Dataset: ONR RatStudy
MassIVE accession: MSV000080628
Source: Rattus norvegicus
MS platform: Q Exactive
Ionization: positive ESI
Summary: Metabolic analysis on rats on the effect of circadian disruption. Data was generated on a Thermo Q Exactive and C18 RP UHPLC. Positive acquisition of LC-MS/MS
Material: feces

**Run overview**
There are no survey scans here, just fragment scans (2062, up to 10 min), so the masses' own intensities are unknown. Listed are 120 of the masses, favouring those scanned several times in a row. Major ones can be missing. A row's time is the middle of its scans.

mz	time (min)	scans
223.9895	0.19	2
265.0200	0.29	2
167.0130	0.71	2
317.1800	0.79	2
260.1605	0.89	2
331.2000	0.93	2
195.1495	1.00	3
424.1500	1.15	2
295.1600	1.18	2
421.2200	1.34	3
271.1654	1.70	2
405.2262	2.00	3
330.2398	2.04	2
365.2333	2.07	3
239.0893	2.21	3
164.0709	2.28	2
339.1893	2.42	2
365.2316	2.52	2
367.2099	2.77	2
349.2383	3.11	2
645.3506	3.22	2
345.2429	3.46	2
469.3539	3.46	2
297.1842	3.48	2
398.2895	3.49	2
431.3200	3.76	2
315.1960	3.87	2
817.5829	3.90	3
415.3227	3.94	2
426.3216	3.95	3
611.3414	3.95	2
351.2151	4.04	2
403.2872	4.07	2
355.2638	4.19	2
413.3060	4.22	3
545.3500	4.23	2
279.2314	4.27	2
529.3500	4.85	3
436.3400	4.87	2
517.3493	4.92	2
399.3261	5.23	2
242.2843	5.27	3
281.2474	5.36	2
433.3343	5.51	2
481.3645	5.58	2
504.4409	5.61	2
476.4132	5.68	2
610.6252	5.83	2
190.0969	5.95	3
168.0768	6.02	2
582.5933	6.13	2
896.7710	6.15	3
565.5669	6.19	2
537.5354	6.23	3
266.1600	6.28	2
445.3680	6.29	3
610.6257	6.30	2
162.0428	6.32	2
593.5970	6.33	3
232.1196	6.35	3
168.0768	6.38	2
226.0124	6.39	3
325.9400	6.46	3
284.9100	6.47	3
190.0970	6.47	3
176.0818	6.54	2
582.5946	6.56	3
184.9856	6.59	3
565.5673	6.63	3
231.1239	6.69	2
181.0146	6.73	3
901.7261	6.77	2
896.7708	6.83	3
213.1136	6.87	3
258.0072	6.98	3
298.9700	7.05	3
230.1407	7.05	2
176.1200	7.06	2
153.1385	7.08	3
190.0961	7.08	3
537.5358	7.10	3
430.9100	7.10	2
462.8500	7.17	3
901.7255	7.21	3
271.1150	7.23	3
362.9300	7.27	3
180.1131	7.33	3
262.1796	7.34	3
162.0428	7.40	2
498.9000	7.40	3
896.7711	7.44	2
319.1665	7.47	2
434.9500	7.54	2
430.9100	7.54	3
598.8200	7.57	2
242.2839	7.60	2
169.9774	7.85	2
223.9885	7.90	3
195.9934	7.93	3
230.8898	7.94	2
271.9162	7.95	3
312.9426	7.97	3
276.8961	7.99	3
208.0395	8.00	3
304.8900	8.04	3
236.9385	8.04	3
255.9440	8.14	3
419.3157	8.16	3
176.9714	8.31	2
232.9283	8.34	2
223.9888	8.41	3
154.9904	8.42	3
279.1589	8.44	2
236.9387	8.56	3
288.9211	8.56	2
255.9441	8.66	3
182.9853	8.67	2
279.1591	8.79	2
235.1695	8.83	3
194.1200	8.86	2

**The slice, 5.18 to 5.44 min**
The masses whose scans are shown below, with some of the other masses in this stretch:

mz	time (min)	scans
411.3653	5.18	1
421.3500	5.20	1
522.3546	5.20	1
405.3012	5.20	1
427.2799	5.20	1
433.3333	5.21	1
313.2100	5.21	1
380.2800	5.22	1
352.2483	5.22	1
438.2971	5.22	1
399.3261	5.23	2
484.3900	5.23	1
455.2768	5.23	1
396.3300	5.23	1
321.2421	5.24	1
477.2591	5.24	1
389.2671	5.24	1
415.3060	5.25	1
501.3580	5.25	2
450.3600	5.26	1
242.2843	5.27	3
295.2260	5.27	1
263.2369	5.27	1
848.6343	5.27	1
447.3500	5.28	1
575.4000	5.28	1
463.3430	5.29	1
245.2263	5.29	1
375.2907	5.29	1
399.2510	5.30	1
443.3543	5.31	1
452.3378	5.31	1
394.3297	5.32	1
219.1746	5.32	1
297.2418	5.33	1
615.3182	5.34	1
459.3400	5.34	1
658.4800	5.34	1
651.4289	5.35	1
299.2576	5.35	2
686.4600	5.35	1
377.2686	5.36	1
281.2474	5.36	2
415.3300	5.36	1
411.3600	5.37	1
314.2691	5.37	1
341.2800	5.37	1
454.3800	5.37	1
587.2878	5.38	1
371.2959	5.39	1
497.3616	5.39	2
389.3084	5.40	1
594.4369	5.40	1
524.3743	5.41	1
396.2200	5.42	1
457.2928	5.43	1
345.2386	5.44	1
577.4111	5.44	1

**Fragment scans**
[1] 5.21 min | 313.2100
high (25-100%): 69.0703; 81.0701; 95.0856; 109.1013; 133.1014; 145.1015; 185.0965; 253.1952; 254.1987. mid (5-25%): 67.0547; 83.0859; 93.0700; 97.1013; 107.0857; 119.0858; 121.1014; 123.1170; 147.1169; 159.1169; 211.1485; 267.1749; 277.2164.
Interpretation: Fragments with one fitting formula: 109.1013 C8H13+, 107.0857 C8H11+, 97.1013 C7H13+, 95.0856 C7H11+, 93.0700 C7H9+, 83.0859 C6H11+, 81.0701 C6H9+, 69.0703 C5H9+, 67.0547 C5H7+.

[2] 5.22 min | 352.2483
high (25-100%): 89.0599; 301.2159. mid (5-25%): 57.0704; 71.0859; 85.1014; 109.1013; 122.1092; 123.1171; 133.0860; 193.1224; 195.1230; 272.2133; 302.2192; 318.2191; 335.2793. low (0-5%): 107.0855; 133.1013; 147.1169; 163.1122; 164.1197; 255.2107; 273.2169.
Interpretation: Best ion formula, uncertain: C20H34NO4+.

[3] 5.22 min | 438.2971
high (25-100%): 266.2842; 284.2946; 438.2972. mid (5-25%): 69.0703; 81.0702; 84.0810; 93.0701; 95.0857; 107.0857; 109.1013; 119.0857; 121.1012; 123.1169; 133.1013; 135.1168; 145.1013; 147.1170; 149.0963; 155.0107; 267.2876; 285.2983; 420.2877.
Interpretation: Likely the lipid LPE O-16:1 (C21H44NO6P, [M+H]+). Estimated probability 0.90.
Peaks:
m/z 69.0703 C5H9+
m/z 81.0702 C6H9+
m/z 84.0810 C5H10N+
m/z 93.0701 C7H9+
m/z 95.0857 C7H11+
m/z 107.0857 C8H11+
m/z 109.1013 C8H13+
m/z 119.0857 C9H11+
m/z 121.1012 C9H13+
m/z 123.1169 C9H15+
m/z 133.1013 C10H13+
m/z 135.1168 C10H15+
m/z 145.1013 C11H13+
m/z 147.1170 C11H15+
m/z 149.0963 C10H13O+
m/z 155.0107 C3H8O5P+
m/z 266.2842 C18H36N+
m/z 284.2946 C18H38NO+
m/z 420.2877 C21H43NO5P+ loss of H2O
m/z 438.2972 precursor

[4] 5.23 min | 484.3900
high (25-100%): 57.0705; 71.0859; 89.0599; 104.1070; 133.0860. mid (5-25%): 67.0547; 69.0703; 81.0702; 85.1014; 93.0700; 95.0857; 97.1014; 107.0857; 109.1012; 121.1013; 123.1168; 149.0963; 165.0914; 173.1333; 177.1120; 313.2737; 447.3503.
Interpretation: Fragments with one fitting formula: 173.1333 C13H17+, 123.1168 C9H15+, 121.1013 C9H13+, 109.1012 C8H13+, 107.0857 C8H11+, 104.1070 C5H14NO+, 97.1014 C7H13+, 95.0857 C7H11+, 93.0700 C7H9+, 89.0599 C4H9O2+, 85.1014 C6H13+, 81.0702 C6H9+, 71.0859 C5H11+, 69.0703 C5H9+, 67.0547 C5H7+, 57.0705 C4H9+. Commonly read as 104.1070 (choline), 89.0599 (polyethylene glycol unit), though other structures fit.

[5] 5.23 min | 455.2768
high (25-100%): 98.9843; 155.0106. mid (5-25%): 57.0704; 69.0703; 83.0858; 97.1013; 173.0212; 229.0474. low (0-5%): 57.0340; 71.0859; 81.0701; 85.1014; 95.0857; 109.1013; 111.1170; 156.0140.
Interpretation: Tentatively the lipid LPG O-15:1 (C21H43O8P, [M+H]+). Estimated probability 0.51.
Peaks:
m/z 57.0340 C3H5O+
m/z 57.0704 C4H9+
m/z 69.0703 C5H9+
m/z 83.0858 C6H11+
m/z 97.1013 C7H13+
m/z 98.9843 H4O4P+
m/z 155.0106 C3H8O5P+
m/z 173.0212 C3H10O6P+
m/z 229.0474 C6H14O7P+

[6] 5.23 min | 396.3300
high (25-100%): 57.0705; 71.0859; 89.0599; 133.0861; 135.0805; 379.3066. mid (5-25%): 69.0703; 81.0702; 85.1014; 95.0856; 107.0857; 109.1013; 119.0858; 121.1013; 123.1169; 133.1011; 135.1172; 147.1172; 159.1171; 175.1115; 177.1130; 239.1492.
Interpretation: Ion C20H46NO6+, likely [M+NH4]+ of C20H42O6; structure open. This scan alone may not settle the call. Estimated probability 0.72.
Possible structures for C20H42O6 [M+NH4]+ (probability):
2-[2-[2-[2-(2-decoxyethoxy)ethoxy]ethoxy]ethoxy]ethanol, CCCCCCCCCCOCCOCCOCCOCCOCCO, p=11%
CCCCCCC(C)CCOCCOCCOCCOCCOCCO, p=3%
none of these, p=86%
Peaks:
m/z 57.0705 C4H9+
m/z 69.0703 C5H9+
m/z 71.0859 C5H11+
m/z 81.0702 C6H9+
m/z 85.1014 C6H13+
m/z 89.0599 C4H9O2+
m/z 95.0856 C7H11+
m/z 107.0857 C8H11+
m/z 109.1013 C8H13+
m/z 119.0858 C9H11+
m/z 121.1013 C9H13+
m/z 123.1169 C9H15+
m/z 133.0861 C6H13O3+
m/z 133.1011 C10H13+
m/z 135.0805 C9H11O+
m/z 135.1172 C10H15+
m/z 147.1172 C11H15+
m/z 159.1171 C12H15+
m/z 175.1115 C12H15O+
m/z 177.1130 C8H17O4+
m/z 239.1492 C10H23O6+
m/z 379.3066 C20H43O6+ loss of NH3

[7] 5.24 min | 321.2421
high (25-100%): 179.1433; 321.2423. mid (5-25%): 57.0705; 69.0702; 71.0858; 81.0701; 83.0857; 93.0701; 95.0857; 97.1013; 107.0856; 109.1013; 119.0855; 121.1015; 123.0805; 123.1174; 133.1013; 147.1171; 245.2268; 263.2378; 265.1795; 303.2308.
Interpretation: Tentatively the lipid FA 20:4;O (C20H32O3, [M+H]+). Estimated probability 0.51.
Peaks:
m/z 57.0705 C4H9+
m/z 69.0702 C5H9+
m/z 71.0858 C5H11+
m/z 81.0701 C6H9+
m/z 83.0857 C6H11+
m/z 93.0701 C7H9+
m/z 95.0857 C7H11+
m/z 97.1013 C7H13+
m/z 107.0856 C8H11+
m/z 109.1013 C8H13+
m/z 119.0855 C9H11+
m/z 121.1015 C9H13+
m/z 123.0805 C8H11O+
m/z 123.1174 C9H15+
m/z 133.1013 C10H13+
m/z 147.1171 C11H15+
m/z 179.1433 C12H19O+
m/z 245.2268 C18H29+ loss of C2H4O3
m/z 263.2378 C18H31O+ loss of C2H2O2
m/z 265.1795 C16H25O3+ loss of C4H8
m/z 303.2308 C20H31O2+ loss of H2O
m/z 321.2423 precursor

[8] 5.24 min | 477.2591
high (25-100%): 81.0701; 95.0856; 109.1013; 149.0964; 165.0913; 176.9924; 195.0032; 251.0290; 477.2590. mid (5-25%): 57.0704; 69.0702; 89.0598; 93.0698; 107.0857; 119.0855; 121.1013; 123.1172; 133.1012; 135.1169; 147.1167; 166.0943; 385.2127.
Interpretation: Comes out with scan 5, and the two masses fit one molecule, C21H43O8P, as [M+H]+ there and [M+Na]+ here. So this ion is probably C21H43NaO8P+.
Peaks:
m/z 57.0704 C4H9+
m/z 69.0702 C5H9+
m/z 81.0701 C6H9+
m/z 89.0598 C4H9O2+
m/z 93.0698 C7H9+
m/z 95.0856 C7H11+
m/z 107.0857 C8H11+
m/z 109.1013 C8H13+
m/z 119.0855 C9H11+
m/z 121.1013 C9H13+
m/z 123.1172 C9H15+
m/z 133.1012 C10H13+
m/z 135.1169 C10H15+
m/z 147.1167 C11H15+
m/z 149.0964 C10H13O+
m/z 165.0913 C10H13O2+
m/z 176.9924 C3H7NaO5P+
m/z 195.0032 C3H9NaO6P+
m/z 251.0290 C6H13NaO7P+
m/z 477.2590 precursor

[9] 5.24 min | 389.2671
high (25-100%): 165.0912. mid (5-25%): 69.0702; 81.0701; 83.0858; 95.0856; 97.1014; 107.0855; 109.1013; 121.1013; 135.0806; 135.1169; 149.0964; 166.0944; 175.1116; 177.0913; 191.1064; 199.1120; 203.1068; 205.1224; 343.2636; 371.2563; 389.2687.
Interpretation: Ion C24H37O4+, likely [M+H]+ of C24H36O4; structure open. Estimated probability 0.88.
Possible structures for C24H36O4 [M+H]+ (probability):
CC(=CCCC(C)CCCC1(C)CCc2c(C)c(O)c(C)c(C)c2O1)C(=O)O (in silico), p=15%
none of these, p=85%
Peaks:
m/z 69.0702 C5H9+
m/z 81.0701 C6H9+
m/z 83.0858 C6H11+
m/z 95.0856 C7H11+
m/z 97.1014 C7H13+
m/z 107.0855 C8H11+
m/z 109.1013 C8H13+
m/z 121.1013 C9H13+
m/z 135.0806 C9H11O+
m/z 135.1169 C10H15+
m/z 149.0964 C10H13O+
m/z 165.0912 C10H13O2+
m/z 175.1116 C12H15O+
m/z 177.0913 C11H13O2+
m/z 191.1064 C12H15O2+
m/z 199.1120 C14H15O+
m/z 203.1068 C13H15O2+
m/z 205.1224 C13H17O2+
m/z 343.2636 C23H35O2+ loss of CH2O2
m/z 371.2563 C24H35O3+ loss of H2O
m/z 389.2687 precursor

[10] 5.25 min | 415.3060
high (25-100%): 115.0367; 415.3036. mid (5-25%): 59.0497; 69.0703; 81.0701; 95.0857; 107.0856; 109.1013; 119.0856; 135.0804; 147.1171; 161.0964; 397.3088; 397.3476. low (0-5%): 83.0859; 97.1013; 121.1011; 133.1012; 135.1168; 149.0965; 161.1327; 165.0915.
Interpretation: Best ion formula, uncertain: C23H43O6+. Estimated probability 0.53.
Peaks:
m/z 59.0497 C3H7O+
m/z 69.0703 C5H9+
m/z 81.0701 C6H9+
m/z 83.0859 C6H11+
m/z 95.0857 C7H11+
m/z 97.1013 C7H13+
m/z 107.0856 C8H11+
m/z 109.1013 C8H13+
m/z 119.0856 C9H11+
m/z 121.1011 C9H13+
m/z 133.1012 C10H13+
m/z 135.0804 C9H11O+
m/z 135.1168 C10H15+
m/z 147.1171 C11H15+
m/z 149.0965 C10H13O+
m/z 161.0964 C11H13O+
m/z 161.1327 C12H17+
m/z 165.0915 C10H13O2+
m/z 415.3036 precursor

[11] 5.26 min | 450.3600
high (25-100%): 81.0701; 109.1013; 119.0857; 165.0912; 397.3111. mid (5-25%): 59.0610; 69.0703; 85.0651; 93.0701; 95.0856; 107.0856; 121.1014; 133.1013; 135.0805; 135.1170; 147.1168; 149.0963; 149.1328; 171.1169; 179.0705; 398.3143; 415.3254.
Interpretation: Best ion formula, uncertain: C27H48NO4+. Estimated probability 0.61.
Peaks:
m/z 69.0703 C5H9+
m/z 81.0701 C6H9+
m/z 85.0651 C5H9O+
m/z 93.0701 C7H9+
m/z 95.0856 C7H11+
m/z 107.0856 C8H11+
m/z 109.1013 C8H13+
m/z 119.0857 C9H11+
m/z 121.1014 C9H13+
m/z 133.1013 C10H13+
m/z 135.0805 C9H11O+
m/z 135.1170 C10H15+
m/z 147.1168 C11H15+
m/z 149.0963 C10H13O+
m/z 149.1328 C11H17+
m/z 165.0912 C10H13O2+
m/z 171.1169 C13H15+
m/z 179.0705 C10H11O3+
m/z 397.3111 C27H41O2+ loss of 2 H2O + NH3

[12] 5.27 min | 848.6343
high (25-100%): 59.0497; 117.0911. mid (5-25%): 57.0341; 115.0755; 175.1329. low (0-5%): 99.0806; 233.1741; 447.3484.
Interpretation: Likely CC(O)COC(C)COC(C)COC(C)COC(C)COC(C)COC(C)COC(C)COC(C)COC(C)COC(C)COC(C)COC(C)COC(C)CO (C42H86O15, [M+NH4]+). Estimated probability 0.78.
Possible structures for C42H86O15 [M+NH4]+ (probability):
CC(O)COC(C)COC(C)COC(C)COC(C)COC(C)COC(C)COC(C)COC(C)COC(C)COC(C)COC(C)COC(C)COC(C)CO, p=78%
none of these, p=22%
Peaks:
m/z 57.0341 C3H5O+
m/z 59.0497 C3H7O+
m/z 115.0755 C6H11O2+
m/z 117.0911 C6H13O2+
m/z 175.1329 C9H19O3+
m/z 233.1741 C12H25O4+
m/z 447.3484 C28H47O4+

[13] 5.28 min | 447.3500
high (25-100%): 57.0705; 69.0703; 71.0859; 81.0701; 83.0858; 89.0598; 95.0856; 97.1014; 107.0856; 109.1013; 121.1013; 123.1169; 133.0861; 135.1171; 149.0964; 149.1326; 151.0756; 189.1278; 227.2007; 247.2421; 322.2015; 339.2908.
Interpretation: Best ion formula, uncertain: C28H47O4+. This scan alone may not settle the call. Estimated probability 0.58.
Peaks:
m/z 57.0705 C4H9+
m/z 69.0703 C5H9+
m/z 71.0859 C5H11+
m/z 81.0701 C6H9+
m/z 83.0858 C6H11+
m/z 95.0856 C7H11+
m/z 97.1014 C7H13+
m/z 107.0856 C8H11+
m/z 109.1013 C8H13+
m/z 121.1013 C9H13+
m/z 123.1169 C9H15+
m/z 135.1171 C10H15+
m/z 149.0964 C10H13O+
m/z 149.1326 C11H17+
m/z 151.0756 C9H11O2+
m/z 189.1278 C13H17O+
m/z 227.2007 C14H27O2+
m/z 247.2421 C18H31+
m/z 339.2908 C21H39O3+

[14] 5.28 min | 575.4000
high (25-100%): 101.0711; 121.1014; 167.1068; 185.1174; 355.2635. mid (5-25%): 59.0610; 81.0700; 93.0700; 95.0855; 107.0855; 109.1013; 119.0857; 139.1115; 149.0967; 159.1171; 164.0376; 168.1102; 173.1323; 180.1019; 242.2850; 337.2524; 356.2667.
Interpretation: Fragments with one fitting formula: 173.1323 C13H17+, 159.1171 C12H15+, 149.0967 C10H13O+, 121.1014 C9H13+, 119.0857 C9H11+, 109.1013 C8H13+, 107.0855 C8H11+, 101.0711 C4H9N2O+, 95.0855 C7H11+, 93.0700 C7H9+, 81.0700 C6H9+, 59.0610 C2H7N2+.

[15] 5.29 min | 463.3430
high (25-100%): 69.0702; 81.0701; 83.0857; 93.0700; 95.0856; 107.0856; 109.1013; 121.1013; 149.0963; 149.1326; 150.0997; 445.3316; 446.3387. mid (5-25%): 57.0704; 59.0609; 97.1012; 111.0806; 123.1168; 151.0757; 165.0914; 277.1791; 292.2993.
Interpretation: Best ion formula, uncertain: C28H47O5+. Estimated probability 0.78.
Peaks:
m/z 57.0704 C4H9+
m/z 69.0702 C5H9+
m/z 81.0701 C6H9+
m/z 83.0857 C6H11+
m/z 93.0700 C7H9+
m/z 95.0856 C7H11+
m/z 97.1012 C7H13+
m/z 107.0856 C8H11+
m/z 109.1013 C8H13+
m/z 111.0806 C7H11O+
m/z 121.1013 C9H13+
m/z 123.1168 C9H15+
m/z 149.0963 C10H13O+
m/z 149.1326 C11H17+
m/z 151.0757 C9H11O2+
m/z 165.0914 C10H13O2+
m/z 277.1791 C17H25O3+
m/z 445.3316 C28H45O4+ loss of H2O
m/z 446.3387 C28H46O4+•

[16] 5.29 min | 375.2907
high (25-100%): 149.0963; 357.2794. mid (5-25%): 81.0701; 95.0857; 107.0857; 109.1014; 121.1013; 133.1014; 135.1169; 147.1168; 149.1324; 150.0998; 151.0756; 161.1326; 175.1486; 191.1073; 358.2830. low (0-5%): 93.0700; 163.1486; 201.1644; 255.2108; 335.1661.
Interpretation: Best ion formula, uncertain: C24H39O3+. Estimated probability 0.89.
Peaks:
m/z 81.0701 C6H9+
m/z 93.0700 C7H9+
m/z 95.0857 C7H11+
m/z 107.0857 C8H11+
m/z 109.1014 C8H13+
m/z 121.1013 C9H13+
m/z 133.1014 C10H13+
m/z 135.1169 C10H15+
m/z 147.1168 C11H15+
m/z 149.0963 C10H13O+
m/z 149.1324 C11H17+
m/z 151.0756 C9H11O2+
m/z 161.1326 C12H17+
m/z 163.1486 C12H19+
m/z 175.1486 C13H19+
m/z 191.1073 C12H15O2+
m/z 201.1644 C15H21+
m/z 255.2108 C19H27+
m/z 357.2794 C24H37O2+ loss of H2O

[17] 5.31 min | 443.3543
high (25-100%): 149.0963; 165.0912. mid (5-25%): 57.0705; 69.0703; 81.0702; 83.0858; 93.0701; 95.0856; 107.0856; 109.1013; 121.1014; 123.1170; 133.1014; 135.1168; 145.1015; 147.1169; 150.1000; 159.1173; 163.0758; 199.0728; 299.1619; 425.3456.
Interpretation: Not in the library, but it fragments like 11-oxo-alpha-amyrin (CC1CCC2(C)CCC3(C)C(=CC(=O)C4C5(C)CCC(O)C(C)(C)C5CCC43C)C2C1C) offset by +1.9793 = +O -CH2. Formula C29H46O3, [M+H]+. The scaffold is a hypothesis.
Peaks:
m/z 57.0705 C4H9+
m/z 69.0703 C5H9+
m/z 81.0702 C6H9+
m/z 83.0858 C6H11+
m/z 93.0701 C7H9+
m/z 95.0856 C7H11+
m/z 107.0856 C8H11+
m/z 109.1013 C8H13+
m/z 121.1014 C9H13+
m/z 123.1170 C9H15+
m/z 133.1014 C10H13+
m/z 135.1168 C10H15+
m/z 145.1015 C11H13+
m/z 147.1169 C11H15+
m/z 149.0963 C10H13O+
m/z 159.1173 C12H15+
m/z 163.0758 C10H11O2+
m/z 165.0912 C10H13O2+

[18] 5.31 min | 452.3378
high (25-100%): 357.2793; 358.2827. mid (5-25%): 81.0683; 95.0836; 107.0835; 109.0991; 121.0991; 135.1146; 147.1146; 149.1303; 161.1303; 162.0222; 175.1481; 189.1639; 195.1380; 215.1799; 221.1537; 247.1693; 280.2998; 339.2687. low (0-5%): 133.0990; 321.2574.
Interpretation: Ion C26H46NO5+, likely [M+NH4]+ of C26H42O5; structure open. Estimated probability 0.70. Likely class: Steroids and steroid derivatives. This scan alone may not settle the call.
Possible structures for C26H42O5 [M+NH4]+ (probability):
CC(=O)OC1CC2CC(O)CCC2(C)C2CCC3(C)C(C(C)CCC(=O)O)CCC3C12, p=10%
CC(=O)OC1CC2C(CCC3CC(O)CCC32C)C2CCC(C(C)CCC(=O)O)C12C, p=5%
none of these, p=85%
Peaks:
m/z 175.1481 C13H19+
m/z 189.1639 C14H21+
m/z 195.1380 C12H19O2+
m/z 215.1799 C16H23+
m/z 221.1537 C14H21O2+
m/z 247.1693 C16H23O2+
m/z 280.2998 C19H38N+
m/z 321.2574 C24H33+
m/z 339.2687 C24H35O+
m/z 357.2793 C24H37O2+

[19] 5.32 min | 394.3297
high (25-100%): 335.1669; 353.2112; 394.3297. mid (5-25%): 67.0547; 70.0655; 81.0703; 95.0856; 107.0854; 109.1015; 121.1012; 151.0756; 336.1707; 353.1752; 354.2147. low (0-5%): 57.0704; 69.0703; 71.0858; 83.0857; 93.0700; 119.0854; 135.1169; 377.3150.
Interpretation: Best ion formula, uncertain: C22H45NNaO3+. Another ion of the same compound would help confirm this.

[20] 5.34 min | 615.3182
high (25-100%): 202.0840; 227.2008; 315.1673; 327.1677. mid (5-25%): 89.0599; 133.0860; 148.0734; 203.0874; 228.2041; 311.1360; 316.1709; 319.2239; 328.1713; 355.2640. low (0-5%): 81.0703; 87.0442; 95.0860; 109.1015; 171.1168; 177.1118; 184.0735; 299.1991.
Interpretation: Ion C33H44N4NaO6+, likely [M+Na]+ of C33H44N4O6; structure open. Estimated probability 0.73.
Peaks:
m/z 148.0734 C7H11NNaO+
m/z 202.0840 C10H13NNaO2+
m/z 227.2008 C14H27O2+
m/z 355.2640 C24H35O2+

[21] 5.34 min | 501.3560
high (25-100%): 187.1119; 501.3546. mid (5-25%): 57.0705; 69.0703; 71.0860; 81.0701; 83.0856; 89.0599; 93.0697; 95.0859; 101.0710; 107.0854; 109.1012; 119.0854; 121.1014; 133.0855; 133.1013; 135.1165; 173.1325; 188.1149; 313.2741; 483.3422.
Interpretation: Best ion formula, uncertain: C31H49O5+. This scan alone may not settle the call. Estimated probability 0.53.
Peaks:
m/z 57.0705 C4H9+
m/z 69.0703 C5H9+
m/z 71.0860 C5H11+
m/z 81.0701 C6H9+
m/z 83.0856 C6H11+
m/z 93.0697 C7H9+
m/z 95.0859 C7H11+
m/z 107.0854 C8H11+
m/z 109.1012 C8H13+
m/z 119.0854 C9H11+
m/z 121.1014 C9H13+
m/z 133.1013 C10H13+
m/z 135.1165 C10H15+
m/z 173.1325 C13H17+
m/z 187.1119 C13H15O+
m/z 313.2741 C19H37O3+
m/z 501.3546 precursor

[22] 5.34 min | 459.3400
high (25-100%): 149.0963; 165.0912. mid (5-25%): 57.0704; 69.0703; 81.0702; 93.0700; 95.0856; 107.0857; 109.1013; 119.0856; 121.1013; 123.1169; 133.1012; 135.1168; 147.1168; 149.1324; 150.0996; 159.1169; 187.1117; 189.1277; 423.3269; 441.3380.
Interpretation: Fragments with one fitting formula: 159.1169 C12H15+, 149.1324 C11H17+, 149.0963 C10H13O+, 147.1168 C11H15+, 135.1168 C10H15+, 133.1012 C10H13+, 123.1169 C9H15+, 121.1013 C9H13+, 119.0856 C9H11+, 109.1013 C8H13+, 107.0857 C8H11+, 95.0856 C7H11+, 93.0700 C7H9+, 81.0702 C6H9+, 69.0703 C5H9+, 57.0704 C4H9+.

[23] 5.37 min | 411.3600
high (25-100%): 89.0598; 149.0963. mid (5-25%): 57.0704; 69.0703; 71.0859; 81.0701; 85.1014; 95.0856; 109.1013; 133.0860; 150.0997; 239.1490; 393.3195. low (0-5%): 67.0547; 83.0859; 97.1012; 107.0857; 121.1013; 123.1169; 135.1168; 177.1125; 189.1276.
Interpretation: Best ion formula, uncertain: C29H47O+. This scan alone may not settle the call. Estimated probability 0.71.
Peaks:
m/z 57.0704 C4H9+
m/z 69.0703 C5H9+
m/z 71.0859 C5H11+
m/z 81.0701 C6H9+
m/z 85.1014 C6H13+
m/z 95.0856 C7H11+
m/z 109.1013 C8H13+
m/z 149.0963 C10H13O+

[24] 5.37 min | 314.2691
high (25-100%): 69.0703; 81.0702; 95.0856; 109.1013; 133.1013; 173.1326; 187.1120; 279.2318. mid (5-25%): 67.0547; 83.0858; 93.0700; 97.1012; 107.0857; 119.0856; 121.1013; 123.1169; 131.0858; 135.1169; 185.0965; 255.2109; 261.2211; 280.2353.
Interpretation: Ion C18H36NO3+, likely [M+NH4]+ of C18H32O3; structure open. Estimated probability 0.93.
Peaks:
m/z 67.0547 C5H7+
m/z 69.0703 C5H9+
m/z 81.0702 C6H9+
m/z 83.0858 C6H11+
m/z 93.0700 C7H9+
m/z 95.0856 C7H11+
m/z 97.1012 C7H13+
m/z 107.0857 C8H11+
m/z 109.1013 C8H13+
m/z 119.0856 C9H11+
m/z 121.1013 C9H13+
m/z 123.1169 C9H15+
m/z 131.0858 C10H11+
m/z 133.1013 C10H13+
m/z 135.1169 C10H15+
m/z 261.2211 C18H29O+ loss of 2 H2O + NH3
m/z 279.2318 C18H31O2+ loss of H2O + NH3

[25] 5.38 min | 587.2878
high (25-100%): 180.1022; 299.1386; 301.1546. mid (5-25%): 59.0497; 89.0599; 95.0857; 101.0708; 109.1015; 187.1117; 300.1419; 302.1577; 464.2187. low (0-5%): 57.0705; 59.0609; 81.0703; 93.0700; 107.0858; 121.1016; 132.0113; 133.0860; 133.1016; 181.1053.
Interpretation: Ion C33H39N4O6+, likely [M+H]+ of C33H38N4O6; structure open. Estimated probability 0.94. Likely class: Tetrapyrroles and derivatives.
Possible structures for C33H38N4O6 [M+H]+ (probability):
C=CC1=C(C)C(=Cc2[nH]c(Cc3[nH]c(CC4NC(=O)C(C)=C4C=C)c(C)c3CCC(=O)O)c(CCC(=O)O)c2C)NC1=O, p=44%
none of these, p=56%
Peaks:
m/z 59.0497 C3H7O+
m/z 81.0703 C6H9+
m/z 95.0857 C7H11+
m/z 101.0708 C4H9N2O+
m/z 107.0858 C8H11+
m/z 109.1015 C8H13+
m/z 180.1022 C10H14NO2+
m/z 187.1117 C13H15O+
m/z 299.1386 C17H19N2O3+
m/z 301.1546 C17H21N2O3+
m/z 464.2187 C26H30N3O5+

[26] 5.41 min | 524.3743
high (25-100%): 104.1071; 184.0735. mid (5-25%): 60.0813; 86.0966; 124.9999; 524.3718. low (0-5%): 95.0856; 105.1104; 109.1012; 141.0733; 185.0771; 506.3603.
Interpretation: Lipid LPC 18:0 (C26H54NO7P, [M+H]+), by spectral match.
Peaks:
m/z 86.0966 C5H12N+
m/z 95.0856 C7H11+
m/z 104.1071 C5H14NO+
m/z 124.9999 C2H6O4P+
m/z 184.0735 C5H15NO4P+
m/z 506.3603 C26H53NO6P+ loss of H2O
m/z 524.3718 precursor

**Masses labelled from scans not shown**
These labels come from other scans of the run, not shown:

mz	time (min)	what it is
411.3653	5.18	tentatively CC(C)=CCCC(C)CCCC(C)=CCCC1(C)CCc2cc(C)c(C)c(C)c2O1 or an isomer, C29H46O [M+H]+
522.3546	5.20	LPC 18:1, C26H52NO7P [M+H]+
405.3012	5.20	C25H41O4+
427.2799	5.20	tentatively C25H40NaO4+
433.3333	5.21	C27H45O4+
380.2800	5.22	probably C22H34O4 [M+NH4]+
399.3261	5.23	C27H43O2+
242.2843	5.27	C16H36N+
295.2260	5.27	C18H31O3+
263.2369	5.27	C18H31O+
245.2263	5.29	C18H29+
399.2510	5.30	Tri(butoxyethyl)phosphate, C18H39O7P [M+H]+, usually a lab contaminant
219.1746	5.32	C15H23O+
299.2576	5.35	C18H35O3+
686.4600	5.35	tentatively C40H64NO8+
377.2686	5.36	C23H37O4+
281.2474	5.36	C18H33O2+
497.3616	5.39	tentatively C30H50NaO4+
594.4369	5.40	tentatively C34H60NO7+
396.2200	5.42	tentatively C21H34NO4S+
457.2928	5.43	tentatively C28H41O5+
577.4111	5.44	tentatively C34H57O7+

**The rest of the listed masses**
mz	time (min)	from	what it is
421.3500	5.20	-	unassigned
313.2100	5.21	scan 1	unassigned
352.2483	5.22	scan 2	tentatively C20H34NO4+
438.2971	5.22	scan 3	likely LPE O-16:1, C21H44NO6P [M+H]+
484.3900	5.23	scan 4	unassigned
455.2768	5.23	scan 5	tentatively LPG O-15:1, C21H43O8P [M+H]+
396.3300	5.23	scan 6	probably C20H42O6 [M+NH4]+
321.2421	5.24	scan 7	tentatively FA 20:4;O, C20H32O3 [M+H]+
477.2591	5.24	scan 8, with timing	probably [M+Na]+ of the molecule that gives 455.2768 (tentatively LPG O-15:1)
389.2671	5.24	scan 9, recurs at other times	probably C24H36O4 [M+H]+ (perhaps background, or a peak's tail)
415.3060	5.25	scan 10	tentatively C23H43O6+
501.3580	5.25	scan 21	tentatively C31H49O5+
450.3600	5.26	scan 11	tentatively C27H48NO4+
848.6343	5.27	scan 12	likely CC(O)COC(C)COC(C)COC(C)COC(C)COC(C)COC(C)COC(C)COC(C)COC(C)COC(C)COC(C)COC(C)COC(C)CO, C42H86O15 [M+NH4]+, usually a lab contaminant
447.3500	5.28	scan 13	tentatively C28H47O4+
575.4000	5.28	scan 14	unassigned
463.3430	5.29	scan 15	tentatively C28H47O5+
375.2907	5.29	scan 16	tentatively C24H39O3+
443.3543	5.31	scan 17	probably C29H46O3 [M+H]+
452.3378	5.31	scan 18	probably C26H42O5 [M+NH4]+
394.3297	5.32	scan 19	tentatively C22H45NNaO3+
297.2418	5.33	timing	probably [M+H]+ of the molecule that gives 314.2691 (C18H32O3)
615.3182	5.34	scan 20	probably C33H44N4O6 [M+Na]+
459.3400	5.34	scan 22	unassigned
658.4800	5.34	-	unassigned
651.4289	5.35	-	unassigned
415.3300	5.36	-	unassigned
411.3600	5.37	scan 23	tentatively C29H47O+
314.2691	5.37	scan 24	probably C18H32O3 [M+NH4]+
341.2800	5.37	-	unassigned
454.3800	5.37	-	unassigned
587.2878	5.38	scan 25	probably C33H38N4O6 [M+H]+
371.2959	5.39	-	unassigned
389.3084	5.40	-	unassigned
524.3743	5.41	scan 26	putatively LPC 18:0, C26H54NO7P [M+H]+
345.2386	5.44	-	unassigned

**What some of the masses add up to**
- At 5.23 min, 2 masses probably come from one molecule, tentatively LPG O-15:1 (C21H43O8P): 455.2768 [M+H]+ and 477.2591 [M+Na]+.
- At 5.37 min, 2 masses probably come from one molecule, C18H32O3: 314.2691 [M+NH4]+ and 297.2418 [M+H]+.